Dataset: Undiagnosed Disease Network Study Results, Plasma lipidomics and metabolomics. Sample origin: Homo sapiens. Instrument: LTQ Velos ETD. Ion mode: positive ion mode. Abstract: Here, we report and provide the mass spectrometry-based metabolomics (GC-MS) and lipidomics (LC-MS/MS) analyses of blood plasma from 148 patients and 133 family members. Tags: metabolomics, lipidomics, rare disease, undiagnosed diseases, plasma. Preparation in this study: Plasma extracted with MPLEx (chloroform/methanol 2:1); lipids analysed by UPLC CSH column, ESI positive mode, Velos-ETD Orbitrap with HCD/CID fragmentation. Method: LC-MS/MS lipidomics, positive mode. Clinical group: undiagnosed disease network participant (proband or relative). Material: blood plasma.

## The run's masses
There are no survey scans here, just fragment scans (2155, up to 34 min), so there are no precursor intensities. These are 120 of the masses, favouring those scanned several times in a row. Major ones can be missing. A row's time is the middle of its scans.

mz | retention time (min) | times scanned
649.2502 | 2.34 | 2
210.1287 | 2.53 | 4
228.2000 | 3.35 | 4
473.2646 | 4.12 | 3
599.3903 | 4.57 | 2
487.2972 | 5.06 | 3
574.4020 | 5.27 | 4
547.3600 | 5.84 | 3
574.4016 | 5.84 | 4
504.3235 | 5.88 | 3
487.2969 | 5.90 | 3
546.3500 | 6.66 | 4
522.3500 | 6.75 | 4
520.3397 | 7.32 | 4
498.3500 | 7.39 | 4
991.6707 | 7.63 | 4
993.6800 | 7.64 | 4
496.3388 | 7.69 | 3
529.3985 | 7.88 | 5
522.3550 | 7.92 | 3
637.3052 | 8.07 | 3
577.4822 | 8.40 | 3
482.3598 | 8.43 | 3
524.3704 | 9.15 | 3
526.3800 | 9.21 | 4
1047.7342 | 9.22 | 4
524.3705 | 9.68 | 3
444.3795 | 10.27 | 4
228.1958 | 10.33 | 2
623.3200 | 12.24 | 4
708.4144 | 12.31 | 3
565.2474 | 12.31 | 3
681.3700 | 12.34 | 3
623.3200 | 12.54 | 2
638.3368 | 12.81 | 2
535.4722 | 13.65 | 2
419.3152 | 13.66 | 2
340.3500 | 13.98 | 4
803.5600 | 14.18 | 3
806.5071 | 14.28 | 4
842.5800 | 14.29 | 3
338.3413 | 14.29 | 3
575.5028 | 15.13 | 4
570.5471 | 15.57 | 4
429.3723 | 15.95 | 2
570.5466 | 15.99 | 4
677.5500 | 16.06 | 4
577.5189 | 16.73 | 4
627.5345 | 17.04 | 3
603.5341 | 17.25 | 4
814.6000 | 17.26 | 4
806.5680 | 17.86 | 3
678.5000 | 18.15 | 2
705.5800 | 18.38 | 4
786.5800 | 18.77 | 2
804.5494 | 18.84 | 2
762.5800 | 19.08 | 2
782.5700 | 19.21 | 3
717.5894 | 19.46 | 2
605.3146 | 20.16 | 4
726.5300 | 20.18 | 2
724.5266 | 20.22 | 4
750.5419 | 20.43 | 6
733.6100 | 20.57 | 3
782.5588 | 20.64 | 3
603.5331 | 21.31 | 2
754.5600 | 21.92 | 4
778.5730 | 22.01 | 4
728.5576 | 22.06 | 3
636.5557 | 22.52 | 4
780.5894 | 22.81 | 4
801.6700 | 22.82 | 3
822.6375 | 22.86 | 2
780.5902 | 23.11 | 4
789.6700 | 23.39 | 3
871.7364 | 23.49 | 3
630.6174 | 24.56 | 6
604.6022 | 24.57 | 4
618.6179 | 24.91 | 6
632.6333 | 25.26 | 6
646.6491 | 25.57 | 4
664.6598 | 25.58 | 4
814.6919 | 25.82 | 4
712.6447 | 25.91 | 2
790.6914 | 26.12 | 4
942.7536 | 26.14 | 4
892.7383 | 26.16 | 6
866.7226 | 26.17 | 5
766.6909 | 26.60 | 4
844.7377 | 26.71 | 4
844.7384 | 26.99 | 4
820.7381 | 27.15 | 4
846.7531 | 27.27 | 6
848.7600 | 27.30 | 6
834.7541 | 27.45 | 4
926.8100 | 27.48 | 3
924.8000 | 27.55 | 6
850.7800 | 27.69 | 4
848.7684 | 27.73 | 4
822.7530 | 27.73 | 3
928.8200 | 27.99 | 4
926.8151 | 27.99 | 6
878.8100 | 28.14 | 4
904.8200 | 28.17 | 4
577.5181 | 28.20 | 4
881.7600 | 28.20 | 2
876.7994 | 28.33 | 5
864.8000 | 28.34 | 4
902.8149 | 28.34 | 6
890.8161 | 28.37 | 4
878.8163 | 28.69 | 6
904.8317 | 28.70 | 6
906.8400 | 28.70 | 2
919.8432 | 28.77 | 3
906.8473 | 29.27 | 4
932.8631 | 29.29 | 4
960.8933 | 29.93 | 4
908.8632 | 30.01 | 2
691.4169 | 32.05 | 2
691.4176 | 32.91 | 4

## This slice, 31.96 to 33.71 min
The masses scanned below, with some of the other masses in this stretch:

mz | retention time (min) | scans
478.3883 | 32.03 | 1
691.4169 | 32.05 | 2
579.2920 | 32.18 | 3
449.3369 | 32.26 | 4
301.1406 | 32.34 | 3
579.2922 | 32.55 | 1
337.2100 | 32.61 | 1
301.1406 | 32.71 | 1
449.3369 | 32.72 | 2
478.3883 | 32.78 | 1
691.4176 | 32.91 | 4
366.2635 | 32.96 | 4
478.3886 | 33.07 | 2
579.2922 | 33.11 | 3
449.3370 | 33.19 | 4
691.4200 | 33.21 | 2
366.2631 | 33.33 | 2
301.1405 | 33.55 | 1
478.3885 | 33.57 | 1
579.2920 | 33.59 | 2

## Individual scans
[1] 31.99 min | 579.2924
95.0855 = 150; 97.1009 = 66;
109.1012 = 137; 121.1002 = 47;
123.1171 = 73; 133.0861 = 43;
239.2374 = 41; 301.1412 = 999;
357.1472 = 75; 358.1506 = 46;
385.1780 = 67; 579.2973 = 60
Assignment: Tentative composition C32H44NaO8+. (p = 0.59).
Peaks: m/z 95.0855 C7H11+ | m/z 97.1009 C7H13+ | m/z 109.1012 C8H13+ | m/z 123.1171 C9H15+ | m/z 239.2374 C16H31O+ | m/z 301.1412 C16H22NaO4+ | m/z 357.1472 C22H22NaO3+ | m/z 385.1780 C24H26NaO3+ | m/z 579.2973 precursor

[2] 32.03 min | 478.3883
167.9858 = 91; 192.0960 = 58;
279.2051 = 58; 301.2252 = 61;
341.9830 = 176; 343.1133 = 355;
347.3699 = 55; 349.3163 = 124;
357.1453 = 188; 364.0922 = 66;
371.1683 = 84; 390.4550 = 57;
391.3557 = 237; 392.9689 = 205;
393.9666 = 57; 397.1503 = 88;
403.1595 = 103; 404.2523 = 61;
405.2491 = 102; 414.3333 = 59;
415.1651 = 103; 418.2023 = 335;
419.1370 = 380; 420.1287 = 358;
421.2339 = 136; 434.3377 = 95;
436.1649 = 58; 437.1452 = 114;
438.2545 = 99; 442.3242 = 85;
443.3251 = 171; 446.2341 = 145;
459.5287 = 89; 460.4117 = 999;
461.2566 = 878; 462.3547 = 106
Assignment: Tentative composition C29H52NO4+. Some main peaks are unassigned, so the spectrum may be mixed.

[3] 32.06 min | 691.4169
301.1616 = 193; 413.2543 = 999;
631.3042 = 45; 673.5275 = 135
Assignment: Tentative composition C40H60NaO8+. A better scan would help confirm this. (p = 0.70).
Peaks: m/z 301.1616 C13H26NaO6+ | m/z 413.2543 C22H37O7+

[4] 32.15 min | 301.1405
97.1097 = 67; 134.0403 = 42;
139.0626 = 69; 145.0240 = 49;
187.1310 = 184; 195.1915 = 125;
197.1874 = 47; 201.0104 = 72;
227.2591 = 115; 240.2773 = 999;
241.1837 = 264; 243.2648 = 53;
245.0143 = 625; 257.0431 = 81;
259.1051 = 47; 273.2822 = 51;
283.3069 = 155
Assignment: Tentative composition C16H22NaO4+. A better scan would help confirm this. Some main peaks are unassigned, so the spectrum may be mixed.

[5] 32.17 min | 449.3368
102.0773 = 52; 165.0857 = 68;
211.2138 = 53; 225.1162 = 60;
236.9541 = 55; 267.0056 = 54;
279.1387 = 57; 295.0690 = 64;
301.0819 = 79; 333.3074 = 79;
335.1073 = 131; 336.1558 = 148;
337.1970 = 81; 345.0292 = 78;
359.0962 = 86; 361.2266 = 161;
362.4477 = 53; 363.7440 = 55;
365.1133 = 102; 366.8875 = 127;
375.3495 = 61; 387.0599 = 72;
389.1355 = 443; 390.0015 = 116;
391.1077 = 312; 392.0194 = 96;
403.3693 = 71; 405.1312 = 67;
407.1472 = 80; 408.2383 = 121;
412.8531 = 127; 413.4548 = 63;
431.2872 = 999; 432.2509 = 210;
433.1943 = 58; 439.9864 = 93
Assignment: Tentative composition C26H45N2O4+. A better scan would help confirm this. Some main peaks are unassigned, so the spectrum may be mixed.

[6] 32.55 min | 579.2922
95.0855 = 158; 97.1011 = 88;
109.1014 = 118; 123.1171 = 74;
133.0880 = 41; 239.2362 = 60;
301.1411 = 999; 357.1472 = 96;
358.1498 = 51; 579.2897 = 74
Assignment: Tentative composition C32H44NaO8+. (p = 0.59).
Peaks: m/z 95.0855 C7H11+ | m/z 97.1011 C7H13+ | m/z 109.1014 C8H13+ | m/z 123.1171 C9H15+ | m/z 239.2362 C16H31O+ | m/z 301.1411 C16H22NaO4+ | m/z 357.1472 C22H22NaO3+ | m/z 579.2897 precursor

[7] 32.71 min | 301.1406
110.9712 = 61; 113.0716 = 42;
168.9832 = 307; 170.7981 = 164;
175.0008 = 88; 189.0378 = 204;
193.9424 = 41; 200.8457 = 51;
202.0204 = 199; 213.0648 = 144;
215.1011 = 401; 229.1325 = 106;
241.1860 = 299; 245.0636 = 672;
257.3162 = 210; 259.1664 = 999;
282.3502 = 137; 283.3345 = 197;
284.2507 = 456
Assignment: Tentative composition C16H22NaO4+. A better scan would help confirm this. Some main peaks are unassigned, so the spectrum may be mixed.

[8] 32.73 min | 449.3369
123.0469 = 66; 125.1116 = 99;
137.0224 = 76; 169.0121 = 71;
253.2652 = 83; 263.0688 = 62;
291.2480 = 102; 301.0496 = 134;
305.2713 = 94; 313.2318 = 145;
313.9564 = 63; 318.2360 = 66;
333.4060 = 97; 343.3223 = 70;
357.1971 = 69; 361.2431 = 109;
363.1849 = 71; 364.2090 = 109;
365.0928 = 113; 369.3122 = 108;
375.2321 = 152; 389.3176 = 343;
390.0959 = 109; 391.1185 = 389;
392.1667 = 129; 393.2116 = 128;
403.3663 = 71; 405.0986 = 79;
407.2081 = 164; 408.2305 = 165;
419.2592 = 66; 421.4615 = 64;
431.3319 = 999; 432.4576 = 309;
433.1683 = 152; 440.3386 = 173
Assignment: Tentative composition C26H45N2O4+. Some main peaks are unassigned, so the spectrum may be mixed.

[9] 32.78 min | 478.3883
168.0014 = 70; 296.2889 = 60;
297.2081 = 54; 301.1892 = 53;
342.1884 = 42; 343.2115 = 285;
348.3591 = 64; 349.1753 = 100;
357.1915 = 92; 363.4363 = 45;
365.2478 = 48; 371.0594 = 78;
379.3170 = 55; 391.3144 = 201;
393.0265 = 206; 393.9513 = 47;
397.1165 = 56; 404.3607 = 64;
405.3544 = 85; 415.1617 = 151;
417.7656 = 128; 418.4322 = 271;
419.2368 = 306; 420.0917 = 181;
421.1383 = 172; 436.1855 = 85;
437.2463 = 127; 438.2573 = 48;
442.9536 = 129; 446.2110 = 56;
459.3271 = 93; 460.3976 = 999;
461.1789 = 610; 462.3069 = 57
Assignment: Tentative composition C29H52NO4+. A better scan would help confirm this. Some main peaks are unassigned, so the spectrum may be mixed.

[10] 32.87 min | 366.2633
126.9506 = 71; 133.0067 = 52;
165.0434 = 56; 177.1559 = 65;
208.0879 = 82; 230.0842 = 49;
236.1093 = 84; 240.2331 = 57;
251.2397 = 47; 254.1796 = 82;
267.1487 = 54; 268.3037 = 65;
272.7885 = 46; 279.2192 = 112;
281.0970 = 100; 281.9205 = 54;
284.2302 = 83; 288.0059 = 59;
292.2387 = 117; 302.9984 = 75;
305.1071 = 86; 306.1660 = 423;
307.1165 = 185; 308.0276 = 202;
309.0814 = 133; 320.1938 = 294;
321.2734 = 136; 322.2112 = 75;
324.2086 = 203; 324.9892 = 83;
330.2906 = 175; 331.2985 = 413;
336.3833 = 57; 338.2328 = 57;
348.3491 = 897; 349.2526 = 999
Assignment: Tentative composition C21H36NO4+. Some main peaks are unassigned, so the spectrum may be mixed.

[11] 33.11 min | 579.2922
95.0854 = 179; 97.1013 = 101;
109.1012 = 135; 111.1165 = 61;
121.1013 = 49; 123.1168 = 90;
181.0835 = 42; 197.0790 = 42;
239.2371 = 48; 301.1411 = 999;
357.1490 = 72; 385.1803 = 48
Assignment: Tentative composition C32H44NaO8+. (p = 0.59).
Peaks: m/z 95.0854 C7H11+ | m/z 97.1013 C7H13+ | m/z 109.1012 C8H13+ | m/z 111.1165 C8H15+ | m/z 121.1013 C9H13+ | m/z 123.1168 C9H15+ | m/z 181.0835 C8H14NaO3+ | m/z 197.0790 C8H14NaO4+ | m/z 239.2371 C16H31O+ | m/z 301.1411 C16H22NaO4+

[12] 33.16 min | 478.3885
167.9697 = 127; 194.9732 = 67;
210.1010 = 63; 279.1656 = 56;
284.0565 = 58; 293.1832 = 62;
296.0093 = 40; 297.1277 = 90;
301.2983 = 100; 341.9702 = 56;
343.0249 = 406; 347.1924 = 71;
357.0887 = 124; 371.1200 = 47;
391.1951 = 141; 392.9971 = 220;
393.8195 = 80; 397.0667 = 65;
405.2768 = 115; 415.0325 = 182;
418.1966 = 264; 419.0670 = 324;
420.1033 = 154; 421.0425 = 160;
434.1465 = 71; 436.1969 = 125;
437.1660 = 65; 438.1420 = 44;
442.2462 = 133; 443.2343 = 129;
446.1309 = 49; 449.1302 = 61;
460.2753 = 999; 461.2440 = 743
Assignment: Tentative composition C29H52NO4+. A better scan would help confirm this. Some main peaks are unassigned, so the spectrum may be mixed.

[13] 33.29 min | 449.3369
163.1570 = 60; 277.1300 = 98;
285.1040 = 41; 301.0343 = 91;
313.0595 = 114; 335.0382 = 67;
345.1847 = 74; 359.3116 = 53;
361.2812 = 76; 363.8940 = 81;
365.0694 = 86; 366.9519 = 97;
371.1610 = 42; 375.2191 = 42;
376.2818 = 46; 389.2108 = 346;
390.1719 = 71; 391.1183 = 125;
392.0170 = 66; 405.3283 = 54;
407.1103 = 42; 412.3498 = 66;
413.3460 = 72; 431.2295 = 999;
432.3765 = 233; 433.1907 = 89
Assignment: Tentative composition C26H45N2O4+. A better scan would help confirm this. Some main peaks are unassigned, so the spectrum may be mixed.

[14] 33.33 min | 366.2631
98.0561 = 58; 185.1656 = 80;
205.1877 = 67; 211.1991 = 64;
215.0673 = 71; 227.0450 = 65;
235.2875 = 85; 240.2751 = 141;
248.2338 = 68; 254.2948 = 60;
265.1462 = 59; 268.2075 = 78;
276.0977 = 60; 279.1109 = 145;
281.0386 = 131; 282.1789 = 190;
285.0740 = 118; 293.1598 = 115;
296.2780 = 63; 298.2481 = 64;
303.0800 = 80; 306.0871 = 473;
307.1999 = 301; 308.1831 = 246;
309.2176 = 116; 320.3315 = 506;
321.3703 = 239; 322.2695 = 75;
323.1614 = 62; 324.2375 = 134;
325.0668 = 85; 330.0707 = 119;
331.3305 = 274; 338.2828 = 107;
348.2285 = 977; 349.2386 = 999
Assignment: Tentative composition C21H36NO4+. Some main peaks are unassigned, so the spectrum may be mixed.

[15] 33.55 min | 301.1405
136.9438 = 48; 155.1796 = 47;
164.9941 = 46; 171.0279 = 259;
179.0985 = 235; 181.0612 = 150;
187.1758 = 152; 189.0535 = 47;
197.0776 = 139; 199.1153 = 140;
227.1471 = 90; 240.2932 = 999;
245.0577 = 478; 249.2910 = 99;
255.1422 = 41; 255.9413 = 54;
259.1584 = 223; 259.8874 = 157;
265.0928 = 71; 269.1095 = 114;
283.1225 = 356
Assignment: Tentative composition C16H22NaO4+. A better scan would help confirm this. Some main peaks are unassigned, so the spectrum may be mixed.

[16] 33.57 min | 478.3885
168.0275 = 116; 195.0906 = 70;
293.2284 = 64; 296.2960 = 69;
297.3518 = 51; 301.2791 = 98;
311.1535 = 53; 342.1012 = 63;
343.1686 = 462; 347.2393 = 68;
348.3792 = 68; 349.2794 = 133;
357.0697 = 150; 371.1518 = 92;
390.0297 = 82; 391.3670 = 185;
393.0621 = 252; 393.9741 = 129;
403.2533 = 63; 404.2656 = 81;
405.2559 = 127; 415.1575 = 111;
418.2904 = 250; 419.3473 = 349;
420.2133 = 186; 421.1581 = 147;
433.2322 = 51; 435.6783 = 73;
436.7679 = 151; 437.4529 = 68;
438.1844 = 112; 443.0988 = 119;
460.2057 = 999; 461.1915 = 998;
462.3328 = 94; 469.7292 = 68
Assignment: Tentative composition C29H52NO4+. Some main peaks are unassigned, so the spectrum may be mixed.

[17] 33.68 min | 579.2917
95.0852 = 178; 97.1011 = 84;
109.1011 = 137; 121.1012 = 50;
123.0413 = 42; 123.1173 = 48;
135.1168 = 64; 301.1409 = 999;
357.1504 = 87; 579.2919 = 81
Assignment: Tentative composition C32H44NaO8+. (p = 0.59).
Peaks: m/z 95.0852 C7H11+ | m/z 97.1011 C7H13+ | m/z 109.1011 C8H13+ | m/z 121.1012 C9H13+ | m/z 123.0413 C5H8NaO2+ | m/z 123.1173 C9H15+ | m/z 135.1168 C10H15+ | m/z 301.1409 C16H22NaO4+ | m/z 579.2919 precursor

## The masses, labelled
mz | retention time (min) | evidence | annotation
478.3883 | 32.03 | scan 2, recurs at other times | tentatively C29H52NO4+ (the spectrum may be mixed) (perhaps background, or a peak's tail)
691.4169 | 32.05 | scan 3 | tentatively C40H60NaO8+
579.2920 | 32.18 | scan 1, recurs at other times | tentatively C32H44NaO8+ (perhaps background, or a peak's tail)
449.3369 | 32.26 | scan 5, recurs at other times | tentatively C26H45N2O4+ (the spectrum may be mixed) (perhaps background, or a peak's tail)
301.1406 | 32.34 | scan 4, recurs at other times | tentatively C16H22NaO4+ (the spectrum may be mixed) (perhaps background, or a peak's tail)
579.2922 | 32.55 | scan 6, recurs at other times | tentatively C32H44NaO8+ (perhaps background, or a peak's tail)
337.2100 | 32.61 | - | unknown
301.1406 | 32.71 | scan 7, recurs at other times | tentatively C16H22NaO4+ (the spectrum may be mixed) (perhaps background, or a peak's tail)
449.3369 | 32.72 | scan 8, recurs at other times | tentatively C26H45N2O4+ (the spectrum may be mixed) (perhaps background, or a peak's tail)
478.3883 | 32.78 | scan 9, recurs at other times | tentatively C29H52NO4+ (the spectrum may be mixed) (perhaps background, or a peak's tail)
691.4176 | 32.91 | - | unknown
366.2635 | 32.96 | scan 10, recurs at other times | tentatively C21H36NO4+ (the spectrum may be mixed) (perhaps background, or a peak's tail)
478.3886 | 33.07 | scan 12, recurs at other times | tentatively C29H52NO4+ (the spectrum may be mixed) (perhaps background, or a peak's tail)
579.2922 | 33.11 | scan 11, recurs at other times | tentatively C32H44NaO8+ (perhaps background, or a peak's tail)
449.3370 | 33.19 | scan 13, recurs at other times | tentatively C26H45N2O4+ (the spectrum may be mixed) (perhaps background, or a peak's tail)
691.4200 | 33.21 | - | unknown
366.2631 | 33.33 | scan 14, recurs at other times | tentatively C21H36NO4+ (the spectrum may be mixed) (perhaps background, or a peak's tail)
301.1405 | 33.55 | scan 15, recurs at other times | tentatively C16H22NaO4+ (the spectrum may be mixed) (perhaps background, or a peak's tail)
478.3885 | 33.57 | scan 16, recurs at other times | tentatively C29H52NO4+ (the spectrum may be mixed) (perhaps background, or a peak's tail)
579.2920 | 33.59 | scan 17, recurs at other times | tentatively C32H44NaO8+ (perhaps background, or a peak's tail)